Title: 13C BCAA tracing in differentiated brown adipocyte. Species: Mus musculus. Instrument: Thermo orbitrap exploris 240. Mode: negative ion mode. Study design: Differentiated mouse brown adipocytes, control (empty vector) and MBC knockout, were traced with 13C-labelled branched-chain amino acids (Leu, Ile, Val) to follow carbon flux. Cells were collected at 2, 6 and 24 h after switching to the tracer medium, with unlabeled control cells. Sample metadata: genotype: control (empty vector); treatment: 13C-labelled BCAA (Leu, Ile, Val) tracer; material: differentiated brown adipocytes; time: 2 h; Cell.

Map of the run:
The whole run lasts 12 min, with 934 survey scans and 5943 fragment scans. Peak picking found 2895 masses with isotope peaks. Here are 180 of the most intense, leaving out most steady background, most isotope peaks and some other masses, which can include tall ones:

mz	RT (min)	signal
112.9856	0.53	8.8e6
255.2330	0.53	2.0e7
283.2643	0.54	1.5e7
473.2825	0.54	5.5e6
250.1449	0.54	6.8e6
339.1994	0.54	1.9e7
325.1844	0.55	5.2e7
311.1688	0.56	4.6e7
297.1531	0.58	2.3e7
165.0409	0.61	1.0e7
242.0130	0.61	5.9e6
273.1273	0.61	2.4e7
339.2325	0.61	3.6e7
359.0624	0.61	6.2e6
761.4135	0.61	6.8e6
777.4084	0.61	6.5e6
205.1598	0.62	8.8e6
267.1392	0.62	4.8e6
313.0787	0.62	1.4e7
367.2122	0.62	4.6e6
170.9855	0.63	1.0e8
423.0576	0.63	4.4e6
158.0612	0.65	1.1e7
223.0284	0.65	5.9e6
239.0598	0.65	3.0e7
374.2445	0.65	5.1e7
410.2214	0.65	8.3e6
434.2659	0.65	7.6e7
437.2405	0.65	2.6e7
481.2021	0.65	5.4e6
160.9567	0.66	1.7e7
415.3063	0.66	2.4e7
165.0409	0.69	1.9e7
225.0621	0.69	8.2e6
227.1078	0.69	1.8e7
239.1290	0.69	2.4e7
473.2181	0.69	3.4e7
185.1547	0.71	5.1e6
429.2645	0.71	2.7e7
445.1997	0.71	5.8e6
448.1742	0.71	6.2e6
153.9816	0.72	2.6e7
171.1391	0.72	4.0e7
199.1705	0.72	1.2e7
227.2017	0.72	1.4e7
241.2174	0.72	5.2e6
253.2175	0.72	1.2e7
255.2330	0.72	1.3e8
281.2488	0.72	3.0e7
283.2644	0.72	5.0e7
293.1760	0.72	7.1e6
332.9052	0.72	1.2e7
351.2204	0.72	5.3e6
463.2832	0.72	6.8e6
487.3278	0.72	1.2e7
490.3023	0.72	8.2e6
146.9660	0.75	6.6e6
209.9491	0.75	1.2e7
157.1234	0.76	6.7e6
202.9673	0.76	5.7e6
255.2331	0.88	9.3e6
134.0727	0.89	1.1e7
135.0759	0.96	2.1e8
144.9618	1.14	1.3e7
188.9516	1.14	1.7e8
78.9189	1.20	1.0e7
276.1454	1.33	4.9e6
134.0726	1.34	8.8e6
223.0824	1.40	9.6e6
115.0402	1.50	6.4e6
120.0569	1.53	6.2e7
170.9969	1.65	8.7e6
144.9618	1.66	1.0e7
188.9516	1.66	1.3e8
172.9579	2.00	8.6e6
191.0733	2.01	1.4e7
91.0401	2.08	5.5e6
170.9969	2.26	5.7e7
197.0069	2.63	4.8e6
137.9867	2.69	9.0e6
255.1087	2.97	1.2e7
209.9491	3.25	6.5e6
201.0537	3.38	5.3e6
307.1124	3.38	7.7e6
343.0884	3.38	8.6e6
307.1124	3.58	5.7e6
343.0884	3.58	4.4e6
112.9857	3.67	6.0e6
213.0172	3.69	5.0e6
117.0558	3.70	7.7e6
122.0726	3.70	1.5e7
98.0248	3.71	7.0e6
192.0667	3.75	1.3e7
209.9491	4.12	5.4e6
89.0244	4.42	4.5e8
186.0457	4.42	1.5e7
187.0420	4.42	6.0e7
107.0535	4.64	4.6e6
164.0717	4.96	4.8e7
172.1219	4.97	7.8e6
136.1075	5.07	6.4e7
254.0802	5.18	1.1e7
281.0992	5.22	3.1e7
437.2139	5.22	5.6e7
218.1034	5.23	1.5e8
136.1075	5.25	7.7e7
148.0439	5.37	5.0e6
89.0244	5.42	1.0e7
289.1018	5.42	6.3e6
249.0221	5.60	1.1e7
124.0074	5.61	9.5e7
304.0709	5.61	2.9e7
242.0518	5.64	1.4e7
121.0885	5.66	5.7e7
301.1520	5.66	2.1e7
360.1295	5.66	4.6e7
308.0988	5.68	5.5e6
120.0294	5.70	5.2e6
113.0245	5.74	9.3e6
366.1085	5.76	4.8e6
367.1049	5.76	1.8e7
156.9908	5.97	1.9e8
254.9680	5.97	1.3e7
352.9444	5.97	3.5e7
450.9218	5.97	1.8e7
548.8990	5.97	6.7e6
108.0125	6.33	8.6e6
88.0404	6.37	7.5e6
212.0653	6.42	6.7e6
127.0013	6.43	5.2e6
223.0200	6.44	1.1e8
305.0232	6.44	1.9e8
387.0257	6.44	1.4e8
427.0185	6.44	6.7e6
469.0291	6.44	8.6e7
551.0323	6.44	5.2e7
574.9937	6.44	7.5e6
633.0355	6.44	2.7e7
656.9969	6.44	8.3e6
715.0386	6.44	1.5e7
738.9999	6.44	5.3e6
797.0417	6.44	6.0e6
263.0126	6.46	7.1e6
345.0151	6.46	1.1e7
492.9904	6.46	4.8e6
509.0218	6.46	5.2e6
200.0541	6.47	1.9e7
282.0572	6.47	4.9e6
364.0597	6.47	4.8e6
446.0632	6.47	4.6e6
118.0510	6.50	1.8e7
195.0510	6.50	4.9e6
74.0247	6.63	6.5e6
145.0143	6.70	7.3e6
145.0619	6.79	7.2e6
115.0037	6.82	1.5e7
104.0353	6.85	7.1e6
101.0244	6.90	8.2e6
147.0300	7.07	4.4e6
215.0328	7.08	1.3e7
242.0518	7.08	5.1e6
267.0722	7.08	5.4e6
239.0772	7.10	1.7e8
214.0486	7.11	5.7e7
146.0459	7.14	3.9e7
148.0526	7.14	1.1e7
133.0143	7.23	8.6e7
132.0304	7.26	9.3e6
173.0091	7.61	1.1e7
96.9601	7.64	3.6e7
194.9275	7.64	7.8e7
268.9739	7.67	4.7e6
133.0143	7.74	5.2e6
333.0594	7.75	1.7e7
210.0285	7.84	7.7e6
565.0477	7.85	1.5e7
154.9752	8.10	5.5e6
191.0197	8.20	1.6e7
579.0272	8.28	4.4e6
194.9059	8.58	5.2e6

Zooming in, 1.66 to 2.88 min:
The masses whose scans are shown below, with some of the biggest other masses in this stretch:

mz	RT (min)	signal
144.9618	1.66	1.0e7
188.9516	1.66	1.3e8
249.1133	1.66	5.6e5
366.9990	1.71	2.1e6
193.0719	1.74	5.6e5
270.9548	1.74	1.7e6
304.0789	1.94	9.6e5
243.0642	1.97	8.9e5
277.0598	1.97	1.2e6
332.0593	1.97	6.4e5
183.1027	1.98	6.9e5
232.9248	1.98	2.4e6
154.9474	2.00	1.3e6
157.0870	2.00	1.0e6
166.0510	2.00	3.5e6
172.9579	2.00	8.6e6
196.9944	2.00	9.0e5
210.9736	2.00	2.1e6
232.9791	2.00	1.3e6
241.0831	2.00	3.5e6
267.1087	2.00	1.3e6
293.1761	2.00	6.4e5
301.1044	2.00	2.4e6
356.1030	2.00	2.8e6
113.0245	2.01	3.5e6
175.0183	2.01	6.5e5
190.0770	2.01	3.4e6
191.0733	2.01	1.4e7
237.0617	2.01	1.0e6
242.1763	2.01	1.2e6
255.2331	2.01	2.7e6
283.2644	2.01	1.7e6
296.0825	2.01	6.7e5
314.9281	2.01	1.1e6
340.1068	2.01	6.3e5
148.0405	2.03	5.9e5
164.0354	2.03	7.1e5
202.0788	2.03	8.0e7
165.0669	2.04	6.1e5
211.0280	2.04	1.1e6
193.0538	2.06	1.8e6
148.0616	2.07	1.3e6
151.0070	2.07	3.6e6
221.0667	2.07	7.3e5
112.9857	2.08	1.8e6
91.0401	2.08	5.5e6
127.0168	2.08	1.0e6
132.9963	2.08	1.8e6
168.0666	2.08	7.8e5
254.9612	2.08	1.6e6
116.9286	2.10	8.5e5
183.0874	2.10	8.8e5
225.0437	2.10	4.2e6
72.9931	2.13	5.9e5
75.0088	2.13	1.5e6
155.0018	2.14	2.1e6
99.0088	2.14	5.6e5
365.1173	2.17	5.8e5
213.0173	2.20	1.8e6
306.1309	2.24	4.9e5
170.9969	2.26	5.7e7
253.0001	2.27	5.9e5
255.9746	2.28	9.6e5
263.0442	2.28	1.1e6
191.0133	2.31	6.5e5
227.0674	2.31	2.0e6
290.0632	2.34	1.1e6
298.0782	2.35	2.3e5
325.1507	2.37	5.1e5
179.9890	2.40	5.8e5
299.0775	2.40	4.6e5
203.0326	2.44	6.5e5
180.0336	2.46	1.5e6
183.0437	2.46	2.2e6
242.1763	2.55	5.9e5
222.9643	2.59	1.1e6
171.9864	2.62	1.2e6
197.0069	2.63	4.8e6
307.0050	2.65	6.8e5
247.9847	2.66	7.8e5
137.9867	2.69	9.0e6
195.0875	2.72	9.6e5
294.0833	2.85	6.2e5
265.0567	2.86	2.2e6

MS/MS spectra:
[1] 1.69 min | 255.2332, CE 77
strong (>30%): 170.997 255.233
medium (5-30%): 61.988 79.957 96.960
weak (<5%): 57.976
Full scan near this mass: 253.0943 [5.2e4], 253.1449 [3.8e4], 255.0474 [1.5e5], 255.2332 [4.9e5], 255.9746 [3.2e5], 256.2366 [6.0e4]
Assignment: Best ion formula, uncertain: C16H31O2-. Some main peaks are unassigned, so the spectrum may be mixed.

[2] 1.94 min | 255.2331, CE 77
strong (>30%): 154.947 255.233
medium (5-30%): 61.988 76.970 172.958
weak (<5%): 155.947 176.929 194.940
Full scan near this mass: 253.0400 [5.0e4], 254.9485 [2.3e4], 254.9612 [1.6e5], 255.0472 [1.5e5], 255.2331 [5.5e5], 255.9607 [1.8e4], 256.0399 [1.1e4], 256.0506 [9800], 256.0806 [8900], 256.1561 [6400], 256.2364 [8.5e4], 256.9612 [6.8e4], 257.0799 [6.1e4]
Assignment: The ion is C16H31O2-.

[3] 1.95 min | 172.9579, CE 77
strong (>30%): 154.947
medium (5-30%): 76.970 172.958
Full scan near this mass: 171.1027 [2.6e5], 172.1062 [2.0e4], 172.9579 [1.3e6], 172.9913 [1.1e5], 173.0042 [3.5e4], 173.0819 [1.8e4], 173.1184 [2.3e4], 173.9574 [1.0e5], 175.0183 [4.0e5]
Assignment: Likely inorganic or metal-containing ion. Confidence 0.80.

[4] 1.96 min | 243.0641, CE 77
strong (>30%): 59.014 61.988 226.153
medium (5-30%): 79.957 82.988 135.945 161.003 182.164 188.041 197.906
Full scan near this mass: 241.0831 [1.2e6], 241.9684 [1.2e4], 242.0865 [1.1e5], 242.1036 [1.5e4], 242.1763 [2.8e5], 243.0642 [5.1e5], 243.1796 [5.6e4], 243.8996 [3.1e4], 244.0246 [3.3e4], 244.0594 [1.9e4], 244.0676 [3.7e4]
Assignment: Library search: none. No confident formula. Fragments with one fitting formula: 59.014 C2H3O2-.

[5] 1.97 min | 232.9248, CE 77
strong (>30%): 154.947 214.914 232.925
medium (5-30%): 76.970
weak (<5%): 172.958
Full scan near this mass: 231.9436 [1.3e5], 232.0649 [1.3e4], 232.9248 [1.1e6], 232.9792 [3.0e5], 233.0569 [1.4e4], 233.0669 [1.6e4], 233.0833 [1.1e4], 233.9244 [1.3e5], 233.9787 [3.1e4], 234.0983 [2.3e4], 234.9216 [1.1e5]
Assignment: Likely inorganic or metal-containing ion. Confidence 0.80.

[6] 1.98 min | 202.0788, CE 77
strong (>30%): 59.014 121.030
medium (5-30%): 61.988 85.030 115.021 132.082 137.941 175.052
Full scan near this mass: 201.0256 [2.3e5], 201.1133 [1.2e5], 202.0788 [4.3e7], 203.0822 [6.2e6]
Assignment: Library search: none. No confident formula.

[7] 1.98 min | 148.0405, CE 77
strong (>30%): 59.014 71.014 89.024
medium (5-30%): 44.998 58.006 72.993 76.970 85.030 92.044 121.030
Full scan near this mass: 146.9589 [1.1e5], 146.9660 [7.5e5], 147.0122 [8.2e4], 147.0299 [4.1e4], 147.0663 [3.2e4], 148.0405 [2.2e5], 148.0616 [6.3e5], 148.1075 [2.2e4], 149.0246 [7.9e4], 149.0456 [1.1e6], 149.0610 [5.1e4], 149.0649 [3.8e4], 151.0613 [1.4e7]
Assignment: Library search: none. No confident formula. The spectrum may be mixed.

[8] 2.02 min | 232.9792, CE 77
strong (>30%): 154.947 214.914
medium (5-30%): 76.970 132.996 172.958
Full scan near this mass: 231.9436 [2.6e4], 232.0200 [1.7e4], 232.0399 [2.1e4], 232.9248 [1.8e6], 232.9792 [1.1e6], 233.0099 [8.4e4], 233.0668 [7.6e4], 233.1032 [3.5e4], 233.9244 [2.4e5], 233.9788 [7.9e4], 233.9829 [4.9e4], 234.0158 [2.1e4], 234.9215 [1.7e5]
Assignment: Likely inorganic or metal-containing ion. Confidence 0.80. The spectrum may be mixed.

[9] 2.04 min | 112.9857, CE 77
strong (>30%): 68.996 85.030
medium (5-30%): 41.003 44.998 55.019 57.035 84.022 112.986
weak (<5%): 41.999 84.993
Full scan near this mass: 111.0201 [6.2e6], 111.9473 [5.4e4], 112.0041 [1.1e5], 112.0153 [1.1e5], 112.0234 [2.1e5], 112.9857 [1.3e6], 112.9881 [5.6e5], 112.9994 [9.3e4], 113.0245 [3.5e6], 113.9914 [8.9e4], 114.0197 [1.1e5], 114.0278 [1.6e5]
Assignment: C2F3O2-; most likely C2HF3O2 as [M-H]-. No structure assigned. Some main peaks are unassigned, so the spectrum may be mixed. The spectrum may be mixed.

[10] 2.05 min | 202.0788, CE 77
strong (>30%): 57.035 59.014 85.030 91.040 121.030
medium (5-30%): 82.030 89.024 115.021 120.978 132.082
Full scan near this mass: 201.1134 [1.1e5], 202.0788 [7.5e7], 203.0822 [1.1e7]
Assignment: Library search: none. No confident formula.

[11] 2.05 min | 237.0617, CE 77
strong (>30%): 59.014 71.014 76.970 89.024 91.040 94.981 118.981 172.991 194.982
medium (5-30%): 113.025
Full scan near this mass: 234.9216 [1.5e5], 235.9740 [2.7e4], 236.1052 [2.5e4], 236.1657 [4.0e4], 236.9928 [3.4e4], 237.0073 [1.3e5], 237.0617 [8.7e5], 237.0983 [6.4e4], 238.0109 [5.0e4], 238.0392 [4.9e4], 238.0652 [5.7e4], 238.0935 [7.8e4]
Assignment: Best ion formula, uncertain: C8H13O8-. Some main peaks are unassigned, so the spectrum may be mixed.

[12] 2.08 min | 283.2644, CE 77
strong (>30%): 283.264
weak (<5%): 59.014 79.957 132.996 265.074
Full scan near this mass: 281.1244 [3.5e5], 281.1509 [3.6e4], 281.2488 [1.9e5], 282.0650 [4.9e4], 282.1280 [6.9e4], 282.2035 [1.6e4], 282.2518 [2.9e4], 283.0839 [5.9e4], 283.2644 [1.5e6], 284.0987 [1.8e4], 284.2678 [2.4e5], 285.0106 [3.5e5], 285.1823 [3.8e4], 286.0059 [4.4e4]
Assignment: C18H35O2-; most likely C18H36O2 as [M-H]-. No structure assigned.

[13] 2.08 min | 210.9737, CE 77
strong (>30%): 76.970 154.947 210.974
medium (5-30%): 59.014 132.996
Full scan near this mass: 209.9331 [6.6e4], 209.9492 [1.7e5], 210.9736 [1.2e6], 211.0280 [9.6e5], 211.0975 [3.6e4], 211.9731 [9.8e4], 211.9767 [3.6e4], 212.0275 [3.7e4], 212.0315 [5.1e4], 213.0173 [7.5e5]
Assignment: Likely inorganic or metal-containing ion. Confidence 0.80.

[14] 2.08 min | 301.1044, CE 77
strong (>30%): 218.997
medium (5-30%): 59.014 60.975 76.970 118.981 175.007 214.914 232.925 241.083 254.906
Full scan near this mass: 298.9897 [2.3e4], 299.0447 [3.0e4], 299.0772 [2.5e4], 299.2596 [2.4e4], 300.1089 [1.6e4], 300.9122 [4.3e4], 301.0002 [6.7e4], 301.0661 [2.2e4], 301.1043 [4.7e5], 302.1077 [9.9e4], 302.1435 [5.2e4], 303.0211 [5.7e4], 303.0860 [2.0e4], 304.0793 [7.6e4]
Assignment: The ion is C12H17N2O7-. Some main peaks are unassigned, so the spectrum may be mixed.

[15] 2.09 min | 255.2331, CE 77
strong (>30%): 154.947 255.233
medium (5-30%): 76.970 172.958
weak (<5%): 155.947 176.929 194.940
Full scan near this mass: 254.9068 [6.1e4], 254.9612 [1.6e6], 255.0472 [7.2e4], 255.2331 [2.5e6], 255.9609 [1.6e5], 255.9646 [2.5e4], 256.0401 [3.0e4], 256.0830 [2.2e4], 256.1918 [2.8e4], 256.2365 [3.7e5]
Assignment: The ion is C16H31O2-.

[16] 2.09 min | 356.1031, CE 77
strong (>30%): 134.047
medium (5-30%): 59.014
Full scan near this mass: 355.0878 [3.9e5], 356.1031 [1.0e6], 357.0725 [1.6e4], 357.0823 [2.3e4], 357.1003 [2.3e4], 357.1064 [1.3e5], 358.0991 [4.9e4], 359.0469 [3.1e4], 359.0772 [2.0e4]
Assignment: [M+CH3COO]- of C11H15N5O3S, probably 5'-methylthioadenosine, CSCC1OC(n2cnc3c(N)ncnc32)C(O)C1O. Confidence 0.81.
Possible structures for C11H15N5O3S [M+CH3COO]- (probability): 5'-methylthioadenosine, CSCC1OC(n2cnc3c(N)ncnc32)C(O)C1O 0.81; none of these 0.19
Peak assignments: 59.014 C2H3O2-; 134.047 C5H4N5- deprotonated adenine

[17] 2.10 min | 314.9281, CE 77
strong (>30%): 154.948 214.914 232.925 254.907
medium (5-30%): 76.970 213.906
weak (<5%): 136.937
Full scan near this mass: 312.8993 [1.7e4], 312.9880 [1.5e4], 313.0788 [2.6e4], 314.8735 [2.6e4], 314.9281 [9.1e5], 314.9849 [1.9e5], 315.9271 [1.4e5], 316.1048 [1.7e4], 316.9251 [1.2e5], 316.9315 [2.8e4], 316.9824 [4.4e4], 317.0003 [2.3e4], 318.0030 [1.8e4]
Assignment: Likely inorganic or metal-containing ion. Confidence 0.80.

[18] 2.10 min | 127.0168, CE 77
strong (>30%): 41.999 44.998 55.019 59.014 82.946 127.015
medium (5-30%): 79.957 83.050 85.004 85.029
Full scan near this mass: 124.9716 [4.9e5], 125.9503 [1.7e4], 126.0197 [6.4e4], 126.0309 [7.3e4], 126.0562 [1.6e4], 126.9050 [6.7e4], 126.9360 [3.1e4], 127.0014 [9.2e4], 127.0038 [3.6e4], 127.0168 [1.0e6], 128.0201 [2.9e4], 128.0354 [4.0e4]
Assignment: [M+Cl]- of C3H8O3, probably Glycerol, OCC(O)CO. Confidence 0.75.
Possible structures for C3H8O3 [M+Cl]- (probability): Glycerol, OCC(O)CO 0.75; none of these 0.25
Peak assignments: 44.998 CHO2-; 55.019 C3H3O-; 59.014 C2H3O2-

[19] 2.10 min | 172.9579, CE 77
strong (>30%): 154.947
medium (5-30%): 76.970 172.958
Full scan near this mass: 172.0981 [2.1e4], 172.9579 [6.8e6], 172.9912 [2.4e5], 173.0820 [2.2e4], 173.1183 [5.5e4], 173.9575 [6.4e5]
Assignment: Likely inorganic or metal-containing ion. Confidence 0.80.

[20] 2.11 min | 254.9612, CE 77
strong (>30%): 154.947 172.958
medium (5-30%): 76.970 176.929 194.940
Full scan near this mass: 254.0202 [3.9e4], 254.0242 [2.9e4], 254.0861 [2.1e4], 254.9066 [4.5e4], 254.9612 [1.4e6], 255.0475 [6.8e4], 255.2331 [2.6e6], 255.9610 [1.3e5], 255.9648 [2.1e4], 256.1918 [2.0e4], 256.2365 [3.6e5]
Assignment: Likely inorganic or metal-containing ion. Confidence 0.80. The spectrum may be mixed.

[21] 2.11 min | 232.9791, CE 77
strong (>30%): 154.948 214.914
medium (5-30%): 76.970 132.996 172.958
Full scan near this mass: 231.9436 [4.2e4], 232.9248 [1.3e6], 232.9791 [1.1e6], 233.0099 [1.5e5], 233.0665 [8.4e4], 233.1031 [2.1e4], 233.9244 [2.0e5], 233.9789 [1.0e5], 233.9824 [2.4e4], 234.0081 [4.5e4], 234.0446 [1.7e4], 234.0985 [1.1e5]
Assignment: Likely inorganic or metal-containing ion. Confidence 0.80. The spectrum may be mixed.

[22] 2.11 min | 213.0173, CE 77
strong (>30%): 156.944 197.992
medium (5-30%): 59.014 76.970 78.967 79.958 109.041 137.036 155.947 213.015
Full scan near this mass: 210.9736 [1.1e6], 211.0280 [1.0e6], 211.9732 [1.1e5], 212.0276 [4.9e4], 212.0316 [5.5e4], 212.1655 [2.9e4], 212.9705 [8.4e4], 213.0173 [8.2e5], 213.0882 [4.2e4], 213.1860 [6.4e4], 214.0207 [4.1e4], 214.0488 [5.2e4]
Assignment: Likely inorganic or metal-containing ion. Confidence 0.80.

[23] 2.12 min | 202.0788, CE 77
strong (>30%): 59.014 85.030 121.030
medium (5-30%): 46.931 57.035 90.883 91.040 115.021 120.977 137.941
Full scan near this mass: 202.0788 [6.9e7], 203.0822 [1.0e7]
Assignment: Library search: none. No confident formula.

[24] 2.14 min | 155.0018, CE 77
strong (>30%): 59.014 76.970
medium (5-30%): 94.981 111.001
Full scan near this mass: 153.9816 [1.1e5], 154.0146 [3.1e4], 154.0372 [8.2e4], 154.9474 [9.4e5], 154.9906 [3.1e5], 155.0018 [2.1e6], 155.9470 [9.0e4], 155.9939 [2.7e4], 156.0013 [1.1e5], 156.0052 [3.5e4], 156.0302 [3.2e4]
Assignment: [M+CH3COO]- of CH4O3S; best candidate, uncertain: Methanesulfonic acid, CS(=O)(=O)O. This ion alone may not settle the call. Confidence 0.61.
Peak assignments: 59.014 C2H3O2- (CH4O3S lost); 76.970 CHO2S- (C2H6O3 lost); 94.981 CH3O3S- (C2H4O2 lost)

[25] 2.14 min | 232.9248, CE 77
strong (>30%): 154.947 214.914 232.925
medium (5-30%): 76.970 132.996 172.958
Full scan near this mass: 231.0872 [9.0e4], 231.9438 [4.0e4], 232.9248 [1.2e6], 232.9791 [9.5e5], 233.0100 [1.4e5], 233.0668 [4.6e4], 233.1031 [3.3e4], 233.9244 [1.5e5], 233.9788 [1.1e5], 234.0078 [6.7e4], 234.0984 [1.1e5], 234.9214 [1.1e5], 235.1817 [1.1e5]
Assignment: Likely inorganic or metal-containing ion. Confidence 0.80.

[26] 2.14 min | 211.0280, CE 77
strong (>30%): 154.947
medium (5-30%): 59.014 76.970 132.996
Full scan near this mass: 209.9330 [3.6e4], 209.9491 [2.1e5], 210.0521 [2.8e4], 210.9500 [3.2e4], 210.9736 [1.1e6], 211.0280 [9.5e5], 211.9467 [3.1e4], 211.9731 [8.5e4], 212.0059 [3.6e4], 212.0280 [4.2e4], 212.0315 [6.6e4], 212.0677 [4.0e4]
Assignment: Likely inorganic or metal-containing ion. Confidence 0.80. The spectrum may be mixed.

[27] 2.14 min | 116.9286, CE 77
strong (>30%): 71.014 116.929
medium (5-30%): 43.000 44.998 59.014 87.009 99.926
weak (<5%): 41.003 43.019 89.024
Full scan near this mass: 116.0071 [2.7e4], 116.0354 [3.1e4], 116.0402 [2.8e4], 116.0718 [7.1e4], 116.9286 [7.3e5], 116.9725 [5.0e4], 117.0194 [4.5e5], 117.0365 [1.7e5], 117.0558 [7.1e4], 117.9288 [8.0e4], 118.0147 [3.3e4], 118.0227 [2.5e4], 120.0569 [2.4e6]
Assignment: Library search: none. No confident formula. The spectrum may be mixed.

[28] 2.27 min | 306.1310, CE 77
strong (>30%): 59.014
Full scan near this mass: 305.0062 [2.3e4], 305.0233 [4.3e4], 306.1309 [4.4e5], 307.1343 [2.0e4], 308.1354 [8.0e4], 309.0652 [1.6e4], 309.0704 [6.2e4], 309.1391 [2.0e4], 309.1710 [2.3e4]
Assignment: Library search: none. Candidate ion formulas, none certain: C11H20N3O7- 0.41. Fragments with one fitting formula: 59.014 C2H3O2-.

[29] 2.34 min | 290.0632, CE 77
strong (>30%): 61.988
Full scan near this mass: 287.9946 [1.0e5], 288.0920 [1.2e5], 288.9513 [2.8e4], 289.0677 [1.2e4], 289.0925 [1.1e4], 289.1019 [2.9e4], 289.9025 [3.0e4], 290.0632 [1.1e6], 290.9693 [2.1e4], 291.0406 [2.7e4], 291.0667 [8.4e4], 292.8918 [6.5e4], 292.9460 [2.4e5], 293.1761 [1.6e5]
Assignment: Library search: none. Candidate ion formulas, none certain: C9H12N3O8- 0.90.

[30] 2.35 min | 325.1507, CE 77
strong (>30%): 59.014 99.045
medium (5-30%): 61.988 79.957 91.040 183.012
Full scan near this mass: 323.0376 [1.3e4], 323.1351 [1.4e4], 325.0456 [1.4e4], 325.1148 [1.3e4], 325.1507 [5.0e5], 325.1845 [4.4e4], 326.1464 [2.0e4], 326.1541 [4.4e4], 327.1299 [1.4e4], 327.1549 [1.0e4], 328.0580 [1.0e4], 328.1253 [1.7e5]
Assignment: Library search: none. Candidate ion formulas, none certain: C13H25O9- 0.85. Under C13H25O9-: fragment formulas: 99.045 C5H7O2-, 91.040 C3H7O3-, 59.014 C2H3O2-.

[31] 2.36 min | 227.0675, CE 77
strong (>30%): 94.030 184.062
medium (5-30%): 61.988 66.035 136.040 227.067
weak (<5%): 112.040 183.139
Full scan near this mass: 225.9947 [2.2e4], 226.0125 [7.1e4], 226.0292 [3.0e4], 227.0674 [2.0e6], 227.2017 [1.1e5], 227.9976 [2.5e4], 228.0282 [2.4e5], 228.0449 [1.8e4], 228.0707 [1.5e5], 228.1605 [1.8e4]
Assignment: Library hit: deoxyuridine; C9H12N2O5; [M-H]-; O=c1[nH]c(=O)ccn1C1CC(O)C(CO)O1. Class: Nucleosides, nucleotides, and analogues / Pyrimidine nucleosides.
Peak assignments: 66.035 C4H4N- (C5H7NO5 lost); 94.030 C5H4NO- (C4H7NO4 lost); 112.040 C5H6NO2- (C4H5NO3 lost); 136.040 C7H6NO2- (C2H5NO3 lost); 184.062 C8H10NO4- (HNCO lost); 227.067 C9H11N2O5- (precursor)

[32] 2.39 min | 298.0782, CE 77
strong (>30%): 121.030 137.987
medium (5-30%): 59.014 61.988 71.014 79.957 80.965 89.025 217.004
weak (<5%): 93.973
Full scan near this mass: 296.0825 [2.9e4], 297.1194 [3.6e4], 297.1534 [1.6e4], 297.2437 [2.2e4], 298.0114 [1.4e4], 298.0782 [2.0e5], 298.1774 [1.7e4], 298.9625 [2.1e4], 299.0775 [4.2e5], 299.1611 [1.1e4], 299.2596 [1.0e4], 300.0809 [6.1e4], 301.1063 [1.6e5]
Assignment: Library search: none. Candidate ion formulas, none certain: C10H20NO5S2- 0.38. Fragments with one fitting formula: 89.025 C3H5O3-, 71.014 C3H3O2-, 59.014 C2H3O2-.

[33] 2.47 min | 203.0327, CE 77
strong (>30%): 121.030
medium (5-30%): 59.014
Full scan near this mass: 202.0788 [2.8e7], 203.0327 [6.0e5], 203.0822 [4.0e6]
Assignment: C9H8NaO4-; most likely C8H8O2 as [M-H+HCOONa]-. No structure assigned. This ion alone may not settle the call. Confidence 0.85. The spectrum may be mixed.
Peak assignments: 59.014 C2H3O2- (C7H5NaO2 lost); 121.030 C7H5O2- (C2H3NaO2 lost)

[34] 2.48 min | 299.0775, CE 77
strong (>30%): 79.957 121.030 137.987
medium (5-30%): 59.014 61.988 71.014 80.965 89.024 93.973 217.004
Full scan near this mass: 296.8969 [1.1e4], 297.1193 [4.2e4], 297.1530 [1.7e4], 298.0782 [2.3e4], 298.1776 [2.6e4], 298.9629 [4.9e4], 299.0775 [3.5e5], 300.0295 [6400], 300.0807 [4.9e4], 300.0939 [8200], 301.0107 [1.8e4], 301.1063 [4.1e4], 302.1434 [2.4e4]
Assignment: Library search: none. No confident formula. Fragments with one fitting formula: 89.024 C3H5O3-, 71.014 C3H3O2-, 59.014 C2H3O2-.

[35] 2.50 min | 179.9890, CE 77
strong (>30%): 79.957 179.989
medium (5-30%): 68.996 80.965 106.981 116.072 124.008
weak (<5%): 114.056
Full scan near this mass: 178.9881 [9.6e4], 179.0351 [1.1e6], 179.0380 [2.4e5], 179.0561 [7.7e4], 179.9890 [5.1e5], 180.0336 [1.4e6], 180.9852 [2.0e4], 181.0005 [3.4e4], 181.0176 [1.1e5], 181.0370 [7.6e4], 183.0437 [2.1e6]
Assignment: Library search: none. Candidate ion formulas, none certain: C4H7NO3PS- 0.74. If right, neutral C4H8NO3PS, [M-H]-. The spectrum may be mixed.

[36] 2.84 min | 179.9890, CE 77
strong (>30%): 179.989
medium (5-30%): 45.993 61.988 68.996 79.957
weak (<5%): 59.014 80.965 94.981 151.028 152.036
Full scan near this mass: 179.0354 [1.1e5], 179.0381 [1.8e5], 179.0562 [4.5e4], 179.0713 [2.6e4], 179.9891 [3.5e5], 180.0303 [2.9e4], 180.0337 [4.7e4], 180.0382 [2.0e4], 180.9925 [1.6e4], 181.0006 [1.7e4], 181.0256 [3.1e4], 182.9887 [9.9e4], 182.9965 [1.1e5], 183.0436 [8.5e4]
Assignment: Best ion formula, uncertain: C3F6NO-.

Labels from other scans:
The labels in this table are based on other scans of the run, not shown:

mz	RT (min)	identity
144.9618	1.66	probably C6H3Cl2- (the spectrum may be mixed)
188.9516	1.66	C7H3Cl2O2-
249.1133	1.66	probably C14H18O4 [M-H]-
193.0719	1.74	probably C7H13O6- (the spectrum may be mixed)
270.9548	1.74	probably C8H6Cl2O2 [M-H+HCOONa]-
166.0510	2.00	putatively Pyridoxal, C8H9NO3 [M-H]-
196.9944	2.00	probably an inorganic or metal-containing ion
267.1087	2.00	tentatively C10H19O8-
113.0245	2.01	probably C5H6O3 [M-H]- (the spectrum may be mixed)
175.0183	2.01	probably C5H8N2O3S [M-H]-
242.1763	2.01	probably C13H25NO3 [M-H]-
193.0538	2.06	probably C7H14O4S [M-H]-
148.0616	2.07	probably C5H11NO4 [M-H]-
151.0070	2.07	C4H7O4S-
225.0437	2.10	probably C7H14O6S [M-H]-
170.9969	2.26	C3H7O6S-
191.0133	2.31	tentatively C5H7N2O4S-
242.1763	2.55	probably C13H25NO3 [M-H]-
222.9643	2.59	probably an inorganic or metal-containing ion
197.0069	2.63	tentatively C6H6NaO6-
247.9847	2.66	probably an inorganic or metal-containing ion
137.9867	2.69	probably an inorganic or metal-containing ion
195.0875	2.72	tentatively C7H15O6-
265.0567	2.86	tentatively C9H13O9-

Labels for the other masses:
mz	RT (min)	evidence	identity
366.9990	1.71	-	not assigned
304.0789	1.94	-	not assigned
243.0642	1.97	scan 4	not assigned
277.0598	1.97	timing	probably [M+Cl]- of the molecule that gives 301.1044 (C10H14N2O5)
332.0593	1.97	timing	probably [M+Cl]- of the molecule that gives 356.1030 (likely 5'-methylthioadenosine)
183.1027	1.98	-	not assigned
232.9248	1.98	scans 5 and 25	probably an inorganic or metal-containing ion
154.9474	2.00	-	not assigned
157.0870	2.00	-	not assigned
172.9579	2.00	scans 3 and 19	probably an inorganic or metal-containing ion
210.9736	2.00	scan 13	probably an inorganic or metal-containing ion
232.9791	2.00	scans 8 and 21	probably an inorganic or metal-containing ion
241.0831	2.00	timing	probably [M-H]- of the molecule that gives 301.1044 (C10H14N2O5)
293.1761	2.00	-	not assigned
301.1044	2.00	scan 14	probably C12H17N2O7- (the spectrum may be mixed), which with 241.0831 and 277.0598 fits [M+CH3COO]- of C10H14N2O5
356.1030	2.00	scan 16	likely 5'-methylthioadenosine, C11H15N5O3S [M+CH3COO]-
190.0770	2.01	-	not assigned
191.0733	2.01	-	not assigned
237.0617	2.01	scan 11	tentatively C8H13O8- (the spectrum may be mixed)
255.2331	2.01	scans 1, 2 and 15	tentatively C16H31O2- (the spectrum may be mixed)
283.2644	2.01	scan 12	probably C18H36O2 [M-H]-
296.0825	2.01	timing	probably [M-H]- of the molecule that gives 356.1030 (likely 5'-methylthioadenosine)
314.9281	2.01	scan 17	probably an inorganic or metal-containing ion
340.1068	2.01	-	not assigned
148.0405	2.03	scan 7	not assigned
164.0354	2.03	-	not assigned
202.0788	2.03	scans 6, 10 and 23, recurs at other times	not assigned (perhaps background, or a peak's tail)
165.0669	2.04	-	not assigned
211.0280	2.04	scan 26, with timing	probably [M+CH3COO]- of the molecule that gives 151.0070 (C4H8O4S)
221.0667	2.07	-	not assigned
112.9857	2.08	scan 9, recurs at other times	probably C2HF3O2 [M-H]- (the spectrum may be mixed) (perhaps background, or a peak's tail)
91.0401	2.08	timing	probably [M-H]- of the molecule that gives 127.0168 (likely Glycerol)
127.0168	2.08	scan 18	likely Glycerol, C3H8O3 [M+Cl]-
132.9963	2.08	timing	probably [M-H-H2O]- of the molecule that gives 151.0070 (C4H8O4S)
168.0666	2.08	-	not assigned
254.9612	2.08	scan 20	probably an inorganic or metal-containing ion
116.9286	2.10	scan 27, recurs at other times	not assigned (perhaps background, or a peak's tail)
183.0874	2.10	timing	probably [2M-H]- of the molecule that gives 127.0168 (likely Glycerol)
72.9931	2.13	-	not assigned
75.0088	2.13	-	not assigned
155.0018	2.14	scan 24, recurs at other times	tentatively Methanesulfonic acid, CH4O3S [M+CH3COO]-, usually a lab contaminant (perhaps background, or a peak's tail)
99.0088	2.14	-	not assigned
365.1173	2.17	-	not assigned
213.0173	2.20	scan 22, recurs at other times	probably an inorganic or metal-containing ion (perhaps background, or a peak's tail)
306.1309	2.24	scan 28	not assigned
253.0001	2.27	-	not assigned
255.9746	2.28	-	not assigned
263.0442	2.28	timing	probably [M+Cl]- of the molecule that gives 227.0674 (putatively deoxyuridine)
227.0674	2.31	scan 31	putatively deoxyuridine, C9H12N2O5 [M-H]-
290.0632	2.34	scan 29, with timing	probably [M+NO3]- of the molecule that gives 227.0674 (putatively deoxyuridine)
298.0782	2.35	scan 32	not assigned
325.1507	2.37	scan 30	not assigned
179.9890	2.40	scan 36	tentatively C3F6NO-
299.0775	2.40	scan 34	not assigned
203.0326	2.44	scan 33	probably C8H8O2 [M-H+HCOONa]- (the spectrum may be mixed)
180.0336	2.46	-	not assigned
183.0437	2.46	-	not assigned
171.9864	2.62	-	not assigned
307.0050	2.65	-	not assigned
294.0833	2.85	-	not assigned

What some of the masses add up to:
- At 2.00 min, 3 masses probably come from one molecule, likely 5'-methylthioadenosine (C11H15N5O3S): 356.1030 [M+CH3COO]-, 296.0825 [M-H]- and 332.0593 [M+Cl]-.
- At 2.00 min, 3 masses probably come from one molecule, C10H14N2O5: 301.1044 [M+CH3COO]-, 241.0831 [M-H]- and 277.0598 [M+Cl]-.
- At 2.07 min, 3 masses probably come from one molecule, C4H8O4S: 151.0070 [M-H]-, 211.0280 [M+CH3COO]- and 132.9963 [M-H-H2O]-.
- At 2.08 min, 3 masses probably come from one molecule, likely Glycerol (C3H8O3): 127.0168 [M+Cl]-, 91.0401 [M-H]- and 183.0874 [2M-H]-.
- At 2.31 min, 3 masses probably come from one molecule, putatively deoxyuridine (C9H12N2O5): 227.0674 [M-H]-, 263.0442 [M+Cl]- and 290.0632 [M+NO3]-.